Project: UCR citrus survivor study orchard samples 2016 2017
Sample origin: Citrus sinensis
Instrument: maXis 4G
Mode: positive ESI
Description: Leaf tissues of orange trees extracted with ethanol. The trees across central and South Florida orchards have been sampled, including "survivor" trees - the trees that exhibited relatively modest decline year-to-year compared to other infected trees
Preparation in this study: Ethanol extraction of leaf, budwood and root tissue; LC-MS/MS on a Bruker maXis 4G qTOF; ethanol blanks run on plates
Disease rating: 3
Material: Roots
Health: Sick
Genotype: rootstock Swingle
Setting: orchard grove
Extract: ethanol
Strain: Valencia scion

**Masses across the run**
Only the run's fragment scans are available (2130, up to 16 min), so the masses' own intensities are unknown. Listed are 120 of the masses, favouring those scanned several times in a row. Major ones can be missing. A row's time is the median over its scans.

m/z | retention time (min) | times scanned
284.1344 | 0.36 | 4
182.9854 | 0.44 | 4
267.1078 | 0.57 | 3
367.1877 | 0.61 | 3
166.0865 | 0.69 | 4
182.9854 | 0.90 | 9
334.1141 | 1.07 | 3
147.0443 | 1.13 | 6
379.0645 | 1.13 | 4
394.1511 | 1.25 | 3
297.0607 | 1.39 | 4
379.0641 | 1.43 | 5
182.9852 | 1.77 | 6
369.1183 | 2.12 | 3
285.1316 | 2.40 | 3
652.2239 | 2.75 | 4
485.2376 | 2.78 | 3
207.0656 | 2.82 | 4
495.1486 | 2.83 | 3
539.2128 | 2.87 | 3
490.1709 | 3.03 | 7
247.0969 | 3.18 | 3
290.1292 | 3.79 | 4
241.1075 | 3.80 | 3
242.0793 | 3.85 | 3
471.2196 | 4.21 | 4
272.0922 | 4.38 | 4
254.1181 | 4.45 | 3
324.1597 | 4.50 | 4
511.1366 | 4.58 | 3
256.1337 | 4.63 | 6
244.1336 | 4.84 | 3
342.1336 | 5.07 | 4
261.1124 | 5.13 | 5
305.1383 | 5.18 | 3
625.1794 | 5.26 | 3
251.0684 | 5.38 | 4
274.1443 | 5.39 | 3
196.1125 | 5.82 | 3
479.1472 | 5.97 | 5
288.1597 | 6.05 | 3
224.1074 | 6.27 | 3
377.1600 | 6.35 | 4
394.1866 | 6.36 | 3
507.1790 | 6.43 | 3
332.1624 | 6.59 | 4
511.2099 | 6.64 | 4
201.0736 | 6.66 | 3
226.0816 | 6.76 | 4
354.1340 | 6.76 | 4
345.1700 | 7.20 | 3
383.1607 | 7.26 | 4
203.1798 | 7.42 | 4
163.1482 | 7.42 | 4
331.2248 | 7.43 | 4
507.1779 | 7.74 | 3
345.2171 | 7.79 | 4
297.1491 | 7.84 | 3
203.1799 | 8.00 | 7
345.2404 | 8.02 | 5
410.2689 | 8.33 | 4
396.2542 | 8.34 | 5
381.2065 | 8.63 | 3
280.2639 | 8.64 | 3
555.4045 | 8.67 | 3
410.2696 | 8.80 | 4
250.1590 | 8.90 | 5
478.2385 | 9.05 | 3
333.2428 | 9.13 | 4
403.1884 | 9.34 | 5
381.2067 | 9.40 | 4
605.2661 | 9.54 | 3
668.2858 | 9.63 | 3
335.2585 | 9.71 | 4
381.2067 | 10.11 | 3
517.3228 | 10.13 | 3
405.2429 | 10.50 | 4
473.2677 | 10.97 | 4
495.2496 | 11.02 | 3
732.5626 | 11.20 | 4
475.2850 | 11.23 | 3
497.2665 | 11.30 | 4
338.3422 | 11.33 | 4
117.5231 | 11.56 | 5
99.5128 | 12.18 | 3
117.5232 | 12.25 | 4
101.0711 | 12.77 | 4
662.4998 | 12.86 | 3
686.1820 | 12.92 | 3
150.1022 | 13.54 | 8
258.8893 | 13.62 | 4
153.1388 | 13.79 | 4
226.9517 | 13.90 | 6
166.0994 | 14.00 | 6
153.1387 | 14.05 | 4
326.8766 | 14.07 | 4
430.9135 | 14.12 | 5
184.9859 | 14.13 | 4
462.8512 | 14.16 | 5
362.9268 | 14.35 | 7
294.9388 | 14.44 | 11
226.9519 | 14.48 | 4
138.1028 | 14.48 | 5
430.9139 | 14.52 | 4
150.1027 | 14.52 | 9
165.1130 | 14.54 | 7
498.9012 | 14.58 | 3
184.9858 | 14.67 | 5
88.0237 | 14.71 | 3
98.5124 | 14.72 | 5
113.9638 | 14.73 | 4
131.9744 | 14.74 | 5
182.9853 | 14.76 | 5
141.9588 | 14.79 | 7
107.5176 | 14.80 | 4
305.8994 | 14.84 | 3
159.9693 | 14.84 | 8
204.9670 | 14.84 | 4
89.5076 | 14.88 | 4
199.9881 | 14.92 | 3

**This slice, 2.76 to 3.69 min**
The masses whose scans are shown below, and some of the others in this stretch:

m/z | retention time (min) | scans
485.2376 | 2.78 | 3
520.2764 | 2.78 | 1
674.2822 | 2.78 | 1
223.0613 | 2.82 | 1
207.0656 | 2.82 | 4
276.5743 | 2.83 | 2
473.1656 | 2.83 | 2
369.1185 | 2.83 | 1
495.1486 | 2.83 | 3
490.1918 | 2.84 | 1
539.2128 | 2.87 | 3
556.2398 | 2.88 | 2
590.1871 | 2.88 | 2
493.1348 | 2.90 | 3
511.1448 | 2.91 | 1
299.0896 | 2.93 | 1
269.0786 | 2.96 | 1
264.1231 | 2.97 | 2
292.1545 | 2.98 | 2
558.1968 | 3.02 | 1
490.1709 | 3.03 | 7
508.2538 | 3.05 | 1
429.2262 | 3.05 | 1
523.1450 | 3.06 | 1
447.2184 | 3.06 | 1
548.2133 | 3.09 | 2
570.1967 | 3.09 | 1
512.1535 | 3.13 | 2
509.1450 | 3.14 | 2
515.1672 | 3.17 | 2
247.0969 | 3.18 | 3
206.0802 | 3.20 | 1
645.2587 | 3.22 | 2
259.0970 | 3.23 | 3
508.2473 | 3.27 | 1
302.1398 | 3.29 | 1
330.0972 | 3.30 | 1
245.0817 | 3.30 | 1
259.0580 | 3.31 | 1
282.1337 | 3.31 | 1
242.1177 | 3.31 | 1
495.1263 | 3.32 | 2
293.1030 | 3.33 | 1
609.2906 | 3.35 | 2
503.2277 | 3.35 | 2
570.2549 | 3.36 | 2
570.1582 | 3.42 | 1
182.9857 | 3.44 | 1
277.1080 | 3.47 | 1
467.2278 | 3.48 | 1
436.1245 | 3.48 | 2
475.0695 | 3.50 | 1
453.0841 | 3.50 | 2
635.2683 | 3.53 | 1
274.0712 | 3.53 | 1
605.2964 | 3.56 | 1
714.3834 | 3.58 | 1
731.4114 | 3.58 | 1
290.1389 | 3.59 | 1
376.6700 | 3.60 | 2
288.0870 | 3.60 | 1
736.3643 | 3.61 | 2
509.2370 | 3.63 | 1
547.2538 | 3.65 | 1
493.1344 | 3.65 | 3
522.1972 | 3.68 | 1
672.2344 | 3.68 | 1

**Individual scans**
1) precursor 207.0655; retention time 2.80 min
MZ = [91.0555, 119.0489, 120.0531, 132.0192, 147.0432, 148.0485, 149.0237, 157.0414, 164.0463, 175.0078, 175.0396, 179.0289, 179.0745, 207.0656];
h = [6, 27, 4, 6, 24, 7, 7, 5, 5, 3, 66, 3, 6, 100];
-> [M+H-H2O]+ of C11H12O5: Sinapic acid, COc1cc(C=CC(=O)O)cc(OC)c1O, or an isomer much like it. Likely class: Cinnamic acids and derivatives.
Peak assignments:
207.0656 precursor
175.0396 C10H7O3+ loss of CH4O
149.0237 C8H5O3+ loss of C3H6O
147.0432 C9H7O2+ loss of C2H4O2
119.0489 C8H7O+ loss of C3H4O3
91.0555 C7H7+ loss of C4H4O4
Chance of each structure for C11H12O5 [M+H-H2O]+:
41% Sinapic acid, COc1cc(C=CC(=O)O)cc(OC)c1O
59% other

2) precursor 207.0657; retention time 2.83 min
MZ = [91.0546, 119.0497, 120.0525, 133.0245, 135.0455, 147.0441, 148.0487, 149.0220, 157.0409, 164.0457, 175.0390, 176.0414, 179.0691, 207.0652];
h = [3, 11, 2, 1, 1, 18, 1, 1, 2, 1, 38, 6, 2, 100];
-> Composition C11H11O4+; not identified further. Likely class: Cinnamic acids and derivatives.
Peak assignments:
207.0652 precursor
179.0691 C10H11O3+ loss of CO
175.0390 C10H7O3+ loss of CH4O
147.0441 C9H7O2+ loss of C2H4O2
119.0497 C8H7O+ loss of C3H4O3
91.0546 C7H7+ loss of C4H4O4

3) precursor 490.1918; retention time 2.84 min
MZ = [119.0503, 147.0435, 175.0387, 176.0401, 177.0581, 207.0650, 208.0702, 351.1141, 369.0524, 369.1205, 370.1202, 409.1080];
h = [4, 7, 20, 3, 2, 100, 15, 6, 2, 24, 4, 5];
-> Likely formula C21H28O12 ([M+NH4]+, ion C21H32NO12+). Likely class: Cinnamic acids and derivatives.
Peak assignments:
369.1205 C17H21O9+ loss of C4H11NO3
207.0650 C11H11O4+
175.0387 C10H7O3+
147.0435 C9H7O2+
Chance of each structure for C21H28O12 [M+NH4]+:
43% COc1cc(C=CC(=O)OCC2OC(OC(C)(C)C(=O)O)C(O)C(O)C2O)cc(OC)c1O
57% other

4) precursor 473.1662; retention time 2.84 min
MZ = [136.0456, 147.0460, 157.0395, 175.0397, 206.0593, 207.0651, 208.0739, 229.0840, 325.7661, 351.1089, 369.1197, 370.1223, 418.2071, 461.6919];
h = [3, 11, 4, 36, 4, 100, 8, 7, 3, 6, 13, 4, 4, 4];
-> Elutes with scan 3, and together they fit one molecule, C21H28O12, as [M+NH4]+ there and [M+H]+ here. That would make the ion C21H29O12+.
Peak assignments:
369.1197 C17H21O9+ loss of C4H8O3
351.1089 C17H19O8+ loss of C4H10O4
207.0651 C11H11O4+
175.0397 C10H7O3+
Chance of each structure for C21H28O12 [M+H]+:
52% COc1cc(C=CC(=O)OCC2OC(OC(C)(C)C(=O)O)C(O)C(O)C2O)cc(OC)c1O
48% other

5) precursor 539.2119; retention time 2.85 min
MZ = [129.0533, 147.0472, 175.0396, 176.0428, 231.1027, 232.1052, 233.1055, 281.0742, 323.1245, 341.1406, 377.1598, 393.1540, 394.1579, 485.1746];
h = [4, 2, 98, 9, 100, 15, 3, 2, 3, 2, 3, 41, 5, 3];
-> Likely formula C26H34O12 ([M+H]+, ion C26H35O12+). Likely class: Coumarins and derivatives.
Peak assignments:
393.1540 C20H25O8+ loss of C6H10O4
231.1027 C14H15O3+
175.0396 C10H7O3+
Chance of each structure for C26H34O12 [M+H]+:
18% CC(C)=CCc1c(OC2OC(COC3OC(C)C(O)C(O)C3O)C(O)C(O)C2O)ccc2ccc(=O)oc12 (in silico)
82% other

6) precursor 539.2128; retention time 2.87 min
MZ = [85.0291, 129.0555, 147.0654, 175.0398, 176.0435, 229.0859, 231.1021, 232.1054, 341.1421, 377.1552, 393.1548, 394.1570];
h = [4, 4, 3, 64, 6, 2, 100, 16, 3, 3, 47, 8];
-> Likely formula C26H34O12 ([M+H]+, ion C26H35O12+). Likely class: Coumarins and derivatives.
Peak assignments:
393.1548 C20H25O8+ loss of C6H10O4
231.1021 C14H15O3+
175.0398 C10H7O3+
Chance of each structure for C26H34O12 [M+H]+:
18% CC(C)=CCc1c(OC2OC(COC3OC(C)C(O)C(O)C3O)C(O)C(O)C2O)ccc2ccc(=O)oc12 (in silico)
82% other

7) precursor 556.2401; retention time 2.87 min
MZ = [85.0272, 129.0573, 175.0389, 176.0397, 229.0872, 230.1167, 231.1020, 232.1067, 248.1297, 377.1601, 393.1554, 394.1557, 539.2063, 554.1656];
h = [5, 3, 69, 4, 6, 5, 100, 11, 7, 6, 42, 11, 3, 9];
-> Appears at about the same time as scan 5, and together they fit one molecule, C26H34O12, as [M+H]+ there and [M+NH4]+ here. That would make the ion C26H38NO12+.
Peak assignments:
393.1554 C20H25O8+ loss of C6H13NO4
377.1601 C20H25O7+ loss of C6H13NO5
248.1297 C14H18NO3+
231.1020 C14H15O3+
230.1167 C14H16NO2+
229.0872 C14H13O3+
175.0389 C10H7O3+
85.0272 C4H5O2+
Chance of each structure for C26H34O12 [M+NH4]+:
15% CC(C)=CCc1c(OC2OC(COC3OC(C)C(O)C(O)C3O)C(O)C(O)C2O)ccc2ccc(=O)oc12 (in silico)
5% CC(C)=CCc1cc2ccc(=O)oc2cc1OC1OC(COC2OC(C)C(O)C(O)C2O)C(O)C(O)C1O (in silico)
80% other

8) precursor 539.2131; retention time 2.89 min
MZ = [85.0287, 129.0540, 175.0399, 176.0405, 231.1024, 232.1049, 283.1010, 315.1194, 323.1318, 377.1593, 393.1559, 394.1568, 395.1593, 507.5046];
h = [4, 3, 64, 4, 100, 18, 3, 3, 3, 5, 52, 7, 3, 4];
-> Likely formula C26H34O12 ([M+H]+, ion C26H35O12+). Likely class: Coumarins and derivatives.
Peak assignments:
393.1559 C20H25O8+ loss of C6H10O4
377.1593 C20H25O7+ loss of C6H10O5
231.1024 C14H15O3+
175.0399 C10H7O3+
Chance of each structure for C26H34O12 [M+H]+:
18% CC(C)=CCc1c(OC2OC(COC3OC(C)C(O)C(O)C3O)C(O)C(O)C2O)ccc2ccc(=O)oc12 (in silico)
82% other

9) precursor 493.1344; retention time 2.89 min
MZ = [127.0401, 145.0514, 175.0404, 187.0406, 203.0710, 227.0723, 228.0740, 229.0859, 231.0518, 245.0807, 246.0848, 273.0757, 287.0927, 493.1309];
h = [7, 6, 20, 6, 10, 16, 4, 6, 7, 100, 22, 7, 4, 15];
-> Composition C23H25O12+; not identified further. Likely class: Coumarins and derivatives.
Peak assignments:
493.1309 precursor
273.0757 C15H13O5+
245.0807 C14H13O4+
231.0518 C9H11O7+
229.0859 C14H13O3+
227.0723 C14H11O3+
203.0710 C12H11O3+
187.0406 C11H7O3+
175.0404 C10H7O3+
127.0401 C6H7O3+

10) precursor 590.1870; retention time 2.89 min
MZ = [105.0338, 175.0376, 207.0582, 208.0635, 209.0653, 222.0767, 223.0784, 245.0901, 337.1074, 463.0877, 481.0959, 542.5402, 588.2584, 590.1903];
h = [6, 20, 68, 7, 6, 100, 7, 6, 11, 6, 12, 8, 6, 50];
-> Likely formula C28H31NO13 ([M+H]+, ion C28H32NO13+). This scan alone may not settle the call.
Peak assignments:
590.1903 precursor
481.0959 C21H21O13+ loss of C7H11N
463.0877 C21H19O12+ loss of C7H13NO
337.1074 C20H17O5+
222.0767 C11H12NO4+
105.0338 C7H5O+

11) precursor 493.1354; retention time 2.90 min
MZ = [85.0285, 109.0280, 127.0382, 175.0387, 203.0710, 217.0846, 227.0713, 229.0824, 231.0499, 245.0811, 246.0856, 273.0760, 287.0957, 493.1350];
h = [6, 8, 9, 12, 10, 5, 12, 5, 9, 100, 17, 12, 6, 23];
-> Composition C23H25O12+; not identified further. Likely class: Coumarins and derivatives.
Peak assignments:
493.1350 precursor
273.0760 C15H13O5+
245.0811 C14H13O4+
231.0499 C9H11O7+
227.0713 C14H11O3+
217.0846 C13H13O3+
203.0710 C12H11O3+
175.0387 C10H7O3+
127.0382 C6H7O3+
109.0280 C6H5O2+
85.0285 C4H5O2+

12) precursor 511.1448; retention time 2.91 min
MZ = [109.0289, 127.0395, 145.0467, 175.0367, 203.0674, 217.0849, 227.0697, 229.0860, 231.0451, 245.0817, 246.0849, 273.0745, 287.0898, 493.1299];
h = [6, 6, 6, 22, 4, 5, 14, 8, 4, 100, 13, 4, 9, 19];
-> Composition C23H27O13+; not identified further. Likely class: Coumarins and derivatives.
Peak assignments:
287.0898 C16H15O5+
273.0745 C15H13O5+
245.0817 C14H13O4+
229.0860 C14H13O3+
227.0697 C14H11O3+
217.0849 C13H13O3+
127.0395 C6H7O3+
109.0289 C6H5O2+

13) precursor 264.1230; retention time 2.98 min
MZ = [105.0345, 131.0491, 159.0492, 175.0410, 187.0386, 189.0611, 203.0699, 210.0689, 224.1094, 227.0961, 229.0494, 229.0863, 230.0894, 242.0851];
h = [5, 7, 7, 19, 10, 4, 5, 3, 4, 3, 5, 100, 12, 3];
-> Likely formula C14H14O4 ([M+NH4]+, ion C14H18NO4+).
Peak assignments:
229.0863 C14H13O3+ loss of H2O + NH3
203.0699 C12H11O3+ loss of C2H7NO
187.0386 C11H7O3+
131.0491 C9H7O+ loss of C5H11NO3
105.0345 C7H5O+ loss of C7H13NO3

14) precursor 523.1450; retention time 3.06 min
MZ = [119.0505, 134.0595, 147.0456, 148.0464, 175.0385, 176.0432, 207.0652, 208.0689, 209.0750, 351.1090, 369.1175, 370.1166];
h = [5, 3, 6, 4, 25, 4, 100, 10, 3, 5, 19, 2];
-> Likely formula C24H26O13 ([M+H]+, ion C24H27O13+). Likely class: Organooxygen compounds.
Peak assignments:
369.1175 C17H21O9+ loss of C7H6O4
351.1090 C17H19O8+ loss of C7H8O5
207.0652 C11H11O4+
175.0385 C10H7O3+
147.0456 C9H7O2+
119.0505 C8H7O+

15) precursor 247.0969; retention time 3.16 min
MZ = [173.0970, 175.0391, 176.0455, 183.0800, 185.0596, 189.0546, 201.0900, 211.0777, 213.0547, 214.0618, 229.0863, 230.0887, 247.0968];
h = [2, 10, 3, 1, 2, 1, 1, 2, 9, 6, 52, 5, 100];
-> Composition C14H15O4+; not identified further. Likely class: Coumarins and derivatives.
Peak assignments:
247.0968 precursor
229.0863 C14H13O3+ loss of H2O
213.0547 C13H9O3+
175.0391 C10H7O3+ loss of C4H8O

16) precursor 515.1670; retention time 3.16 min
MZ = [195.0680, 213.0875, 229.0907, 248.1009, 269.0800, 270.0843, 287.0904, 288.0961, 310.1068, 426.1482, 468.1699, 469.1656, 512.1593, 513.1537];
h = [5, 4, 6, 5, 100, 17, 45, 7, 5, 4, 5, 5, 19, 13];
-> Composition C28H28NaO8+; not identified further.
Peak assignments:
469.1656 C27H26NaO6+ loss of CH2O2
229.0907 C7H17O8+

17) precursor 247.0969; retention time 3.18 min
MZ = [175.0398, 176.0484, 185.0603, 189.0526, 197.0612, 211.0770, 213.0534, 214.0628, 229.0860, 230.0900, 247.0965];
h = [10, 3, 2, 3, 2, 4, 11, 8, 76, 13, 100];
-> Composition C14H15O4+; not identified further. Likely class: Coumarins and derivatives.
Peak assignments:
247.0965 precursor
229.0860 C14H13O3+ loss of H2O
213.0534 C13H9O3+
211.0770 C14H11O2+ loss of 2 H2O
175.0398 C10H7O3+ loss of C4H8O

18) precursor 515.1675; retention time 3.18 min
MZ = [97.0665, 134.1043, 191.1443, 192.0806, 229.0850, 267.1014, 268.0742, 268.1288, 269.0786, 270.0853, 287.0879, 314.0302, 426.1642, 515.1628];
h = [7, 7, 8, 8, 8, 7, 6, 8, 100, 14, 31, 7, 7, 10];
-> Composition C28H28NaO8+; not identified further.
Peak assignments:
515.1628 precursor
287.0879 C14H16NaO5+
269.0786 C14H14NaO4+
191.1443 C13H19O+

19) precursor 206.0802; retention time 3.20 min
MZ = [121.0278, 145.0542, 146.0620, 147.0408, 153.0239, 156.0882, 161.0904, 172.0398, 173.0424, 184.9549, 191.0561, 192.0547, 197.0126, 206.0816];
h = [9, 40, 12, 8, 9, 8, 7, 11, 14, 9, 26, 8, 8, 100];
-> Composition C11H12NO3+; not identified further. This scan alone may not settle the call.

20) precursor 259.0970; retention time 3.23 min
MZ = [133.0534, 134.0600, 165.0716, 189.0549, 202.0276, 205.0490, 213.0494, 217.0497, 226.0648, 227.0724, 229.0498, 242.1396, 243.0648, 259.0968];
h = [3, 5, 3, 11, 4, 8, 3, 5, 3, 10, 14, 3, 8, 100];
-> Composition C15H15O4+; not identified further. Possibly formed in the source.
Peak assignments:
259.0968 precursor
243.0648 C14H11O4+ loss of CH4
229.0498 C13H9O4+ loss of C2H6
227.0724 C14H11O3+ loss of CH4O
217.0497 C12H9O4+ loss of C3H6
205.0490 C11H9O4+ loss of C4H6
189.0549 C11H9O3+ loss of C4H6O
165.0716 C13H9+ loss of C2H6O4

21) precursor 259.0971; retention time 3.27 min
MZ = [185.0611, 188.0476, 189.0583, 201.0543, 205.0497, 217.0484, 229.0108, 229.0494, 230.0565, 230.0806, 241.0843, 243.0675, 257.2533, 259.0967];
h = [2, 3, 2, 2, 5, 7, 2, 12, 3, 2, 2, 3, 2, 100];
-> Composition C15H15O4+; not identified further. Possibly formed in the source.
Peak assignments:
259.0967 precursor
243.0675 C14H11O4+ loss of CH4
241.0843 C15H13O3+ loss of H2O
229.0494 C13H9O4+ loss of C2H6
217.0484 C12H9O4+ loss of C3H6
205.0497 C11H9O4+ loss of C4H6
201.0543 C12H9O3+ loss of C3H6O
185.0611 C12H9O2+ loss of C3H6O2

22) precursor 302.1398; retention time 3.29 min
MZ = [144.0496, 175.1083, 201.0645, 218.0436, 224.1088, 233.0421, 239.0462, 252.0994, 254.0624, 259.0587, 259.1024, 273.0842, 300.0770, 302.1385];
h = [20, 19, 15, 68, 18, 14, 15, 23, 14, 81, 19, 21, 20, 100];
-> Ion formula probably C17H20NO4+. This scan alone may not settle the call. Some main peaks are unassigned, so the spectrum may be mixed.

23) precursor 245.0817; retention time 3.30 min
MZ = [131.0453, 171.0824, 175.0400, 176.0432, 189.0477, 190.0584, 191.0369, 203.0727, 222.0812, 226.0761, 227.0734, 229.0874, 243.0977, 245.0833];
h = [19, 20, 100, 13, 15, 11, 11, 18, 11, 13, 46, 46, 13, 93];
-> Likely formula C14H12O4 ([M+H]+, ion C14H13O4+).

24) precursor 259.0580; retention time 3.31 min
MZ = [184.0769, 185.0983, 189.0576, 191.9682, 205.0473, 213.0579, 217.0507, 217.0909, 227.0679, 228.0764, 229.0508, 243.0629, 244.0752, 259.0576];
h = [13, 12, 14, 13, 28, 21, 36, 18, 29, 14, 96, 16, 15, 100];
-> Composition C12H12NaO5+; not identified further. This ion alone may not settle the call.

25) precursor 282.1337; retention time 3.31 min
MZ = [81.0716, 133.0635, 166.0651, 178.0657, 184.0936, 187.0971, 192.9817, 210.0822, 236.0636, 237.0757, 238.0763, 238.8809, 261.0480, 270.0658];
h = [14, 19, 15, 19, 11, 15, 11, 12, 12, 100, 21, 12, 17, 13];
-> Ion formula probably C14H20NO5+.
Peak assignments:
237.0757 C12H13O5+ loss of C2H7N
187.0971 C9H15O4+ loss of C5H5NO
178.0657 C13H8N+
166.0651 C12H8N+

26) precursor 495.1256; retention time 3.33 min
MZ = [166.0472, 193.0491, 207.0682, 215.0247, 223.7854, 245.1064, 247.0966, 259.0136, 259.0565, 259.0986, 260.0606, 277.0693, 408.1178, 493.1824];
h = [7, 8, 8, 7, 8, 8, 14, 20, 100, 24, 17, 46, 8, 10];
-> Ion formula probably C24H24NaO10+.
Peak assignments:
259.0986 C15H15O4+

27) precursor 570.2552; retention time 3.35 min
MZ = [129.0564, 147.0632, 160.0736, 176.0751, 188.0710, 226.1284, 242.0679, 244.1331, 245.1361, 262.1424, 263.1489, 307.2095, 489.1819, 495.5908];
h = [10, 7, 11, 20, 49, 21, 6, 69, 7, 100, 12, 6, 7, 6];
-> Likely formula C27H39NO12 ([M+H]+, ion C27H40NO12+).
Peak assignments:
307.2095 C15H31O6+
263.1489 C12H23O6+
262.1424 C15H20NO3+
244.1331 C15H18NO2+
242.0679 C10H12NO6+
226.1284 C8H20NO6+
188.0710 C11H10NO2+

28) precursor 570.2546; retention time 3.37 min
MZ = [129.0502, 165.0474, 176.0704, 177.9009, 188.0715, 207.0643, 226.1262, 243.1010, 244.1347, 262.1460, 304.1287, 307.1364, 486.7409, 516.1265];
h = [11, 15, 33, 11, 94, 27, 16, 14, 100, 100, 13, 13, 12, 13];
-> Ion formula probably C27H40NO12+.
Peak assignments:
262.1460 C15H20NO3+
244.1347 C15H18NO2+
243.1010 C15H15O3+
207.0643 C11H11O4+
188.0715 C11H10NO2+
176.0704 C10H10NO2+

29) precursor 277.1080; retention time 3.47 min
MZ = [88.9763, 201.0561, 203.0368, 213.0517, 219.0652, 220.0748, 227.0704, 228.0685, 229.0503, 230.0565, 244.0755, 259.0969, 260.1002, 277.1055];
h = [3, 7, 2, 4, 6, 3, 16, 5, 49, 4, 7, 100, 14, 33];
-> Likely formula C15H16O5 ([M+H]+, ion C15H17O5+). Likely class: Coumarins and derivatives.
Peak assignments:
277.1055 precursor
259.0969 C15H15O4+ loss of H2O
229.0503 C13H9O4+
227.0704 C14H11O3+
219.0652 C12H11O4+ loss of C3H6O
201.0561 C12H9O3+ loss of C3H8O2

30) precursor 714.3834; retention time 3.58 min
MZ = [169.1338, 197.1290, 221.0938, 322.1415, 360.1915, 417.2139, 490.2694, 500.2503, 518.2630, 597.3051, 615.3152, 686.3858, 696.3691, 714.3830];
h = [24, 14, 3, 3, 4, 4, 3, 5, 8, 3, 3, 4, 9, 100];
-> Likely formula C35H51N7O9 ([M+H]+, ion C35H52N7O9+). Likely class: Carboxylic acids and derivatives.
Peak assignments:
714.3830 precursor
696.3691 C35H50N7O8+ loss of H2O
686.3858 C34H52N7O8+ loss of CO
615.3152 C30H43N6O8+ loss of C5H9NO
221.0938 C11H13N2O3+
197.1290 C10H17N2O2+
169.1338 C9H17N2O+
Chance of each structure for C35H51N7O9 [M+H]+:
21% CC(C)C1NC(=O)C2CCCN2C(=O)C(C(C)C)NC(=O)C2CCCN2C(=O)C(C(C)O)NC(=O)CNC(=O)C(Cc2ccc(O)cc2)NC1=O (in silico)
79% other

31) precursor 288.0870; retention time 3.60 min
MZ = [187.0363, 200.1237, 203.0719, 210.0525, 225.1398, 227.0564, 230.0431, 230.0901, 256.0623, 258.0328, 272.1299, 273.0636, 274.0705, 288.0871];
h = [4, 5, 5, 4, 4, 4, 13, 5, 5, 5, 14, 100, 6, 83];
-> Likely formula C15H13NO5 ([M+H]+, ion C15H14NO5+).
Peak assignments:
288.0871 precursor
274.0705 C14H12NO5+ loss of CH2
256.0623 C14H10NO4+ loss of CH4O
203.0719 C12H11O3+ loss of C3H3NO2

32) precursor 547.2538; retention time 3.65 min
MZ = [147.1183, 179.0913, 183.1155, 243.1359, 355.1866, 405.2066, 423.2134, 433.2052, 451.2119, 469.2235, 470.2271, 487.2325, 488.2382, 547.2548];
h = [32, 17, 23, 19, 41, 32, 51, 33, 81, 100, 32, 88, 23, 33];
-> Composition C29H39O10+; not identified further.
Peak assignments:
547.2548 precursor
487.2325 C27H35O8+ loss of C2H4O2
469.2235 C27H33O7+ loss of C2H6O3
451.2119 C27H31O6+
405.2066 C26H29O4+
183.1155 C14H15+
179.0913 C7H15O5+
147.1183 C11H15+

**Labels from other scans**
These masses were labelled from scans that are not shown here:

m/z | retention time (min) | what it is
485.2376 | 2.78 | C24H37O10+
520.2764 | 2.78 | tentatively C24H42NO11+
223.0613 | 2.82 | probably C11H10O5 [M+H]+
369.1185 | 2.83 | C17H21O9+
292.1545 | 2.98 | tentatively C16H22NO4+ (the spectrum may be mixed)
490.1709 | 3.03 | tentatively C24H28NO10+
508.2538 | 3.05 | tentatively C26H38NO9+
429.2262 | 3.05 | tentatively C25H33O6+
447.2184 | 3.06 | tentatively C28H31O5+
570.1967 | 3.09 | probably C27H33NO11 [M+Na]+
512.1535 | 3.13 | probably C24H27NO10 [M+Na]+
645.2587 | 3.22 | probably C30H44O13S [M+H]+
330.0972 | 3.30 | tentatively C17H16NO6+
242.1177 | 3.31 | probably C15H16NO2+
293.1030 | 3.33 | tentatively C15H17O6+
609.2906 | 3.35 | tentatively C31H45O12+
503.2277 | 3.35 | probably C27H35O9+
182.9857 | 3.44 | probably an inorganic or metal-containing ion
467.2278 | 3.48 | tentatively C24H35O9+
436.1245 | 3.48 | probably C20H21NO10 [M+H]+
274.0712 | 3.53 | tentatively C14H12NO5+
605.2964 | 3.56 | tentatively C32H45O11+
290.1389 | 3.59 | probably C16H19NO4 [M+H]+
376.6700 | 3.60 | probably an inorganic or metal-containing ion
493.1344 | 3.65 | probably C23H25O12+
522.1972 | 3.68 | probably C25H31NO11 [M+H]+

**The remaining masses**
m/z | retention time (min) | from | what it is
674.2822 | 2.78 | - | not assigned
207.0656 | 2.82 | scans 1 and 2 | Sinapic acid or an isomer, C11H12O5 [M+H-H2O]+
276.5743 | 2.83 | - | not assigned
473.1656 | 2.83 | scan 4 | probably C21H28O12 [M+H]+
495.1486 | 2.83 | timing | probably [M+Na]+ of the molecule that gives 473.1656 (C21H28O12)
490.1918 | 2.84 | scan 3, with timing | probably [M+NH4]+ of the molecule that gives 473.1656 (C21H28O12)
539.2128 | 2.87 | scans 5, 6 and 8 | probably C26H34O12 [M+H]+
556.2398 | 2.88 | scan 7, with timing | probably [M+NH4]+ of the molecule that gives 539.2128 (C26H34O12)
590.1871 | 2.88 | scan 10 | probably C28H31NO13 [M+H]+
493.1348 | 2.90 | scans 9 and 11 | C23H25O12+
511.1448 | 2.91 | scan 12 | C23H27O13+
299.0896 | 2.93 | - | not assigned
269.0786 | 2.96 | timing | probably [M+Na]+ of the molecule that gives 264.1231 (C14H14O4)
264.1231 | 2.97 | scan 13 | probably C14H14O4 [M+NH4]+
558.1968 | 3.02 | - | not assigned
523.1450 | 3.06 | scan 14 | probably C24H26O13 [M+H]+
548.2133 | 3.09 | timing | probably [M+H]+ of the molecule that gives 570.1967 (C27H33NO11)
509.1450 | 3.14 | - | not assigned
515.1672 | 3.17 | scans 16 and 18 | C28H28NaO8+
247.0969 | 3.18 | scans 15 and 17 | C14H15O4+
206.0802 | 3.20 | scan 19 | probably C11H12NO3+
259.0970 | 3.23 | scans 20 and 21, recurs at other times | C15H15O4+ (perhaps background, or a peak's tail)
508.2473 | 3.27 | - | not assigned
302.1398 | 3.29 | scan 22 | tentatively C17H20NO4+ (the spectrum may be mixed)
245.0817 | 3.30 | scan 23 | probably C14H12O4 [M+H]+
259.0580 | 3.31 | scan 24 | probably C12H12NaO5+
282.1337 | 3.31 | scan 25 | tentatively C14H20NO5+
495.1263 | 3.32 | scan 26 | tentatively C24H24NaO10+
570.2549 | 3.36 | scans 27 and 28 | probably C27H39NO12 [M+H]+
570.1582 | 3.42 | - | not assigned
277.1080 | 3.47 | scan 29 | probably C15H16O5 [M+H]+
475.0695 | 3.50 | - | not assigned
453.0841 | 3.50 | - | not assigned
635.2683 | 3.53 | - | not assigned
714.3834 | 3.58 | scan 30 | probably C35H51N7O9 [M+H]+
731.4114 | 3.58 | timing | probably [M+NH4]+ of the molecule that gives 714.3834 (C35H51N7O9)
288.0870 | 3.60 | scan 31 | probably C15H13NO5 [M+H]+
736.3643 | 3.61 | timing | probably [M+Na]+ of the molecule that gives 714.3834 (C35H51N7O9)
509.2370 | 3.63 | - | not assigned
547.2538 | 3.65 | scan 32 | C29H39O10+
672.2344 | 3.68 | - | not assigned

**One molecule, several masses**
- At 2.83 min, 3 masses probably come from one molecule, C21H28O12: 473.1656 [M+H]+, 495.1486 [M+Na]+ and 490.1918 [M+NH4]+.
- At 2.87 min, 2 masses probably come from one molecule, C26H34O12: 539.2128 [M+H]+ and 556.2398 [M+NH4]+.
- At 2.97 min, 2 masses probably come from one molecule, C14H14O4: 264.1231 [M+NH4]+ and 269.0786 [M+Na]+.
- At 3.09 min, 2 masses probably come from one molecule, C27H33NO11: 570.1967 [M+Na]+ and 548.2133 [M+H]+.
- At 3.58 min, 3 masses probably come from one molecule, C35H51N7O9: 714.3834 [M+H]+, 736.3643 [M+Na]+ and 731.4114 [M+NH4]+.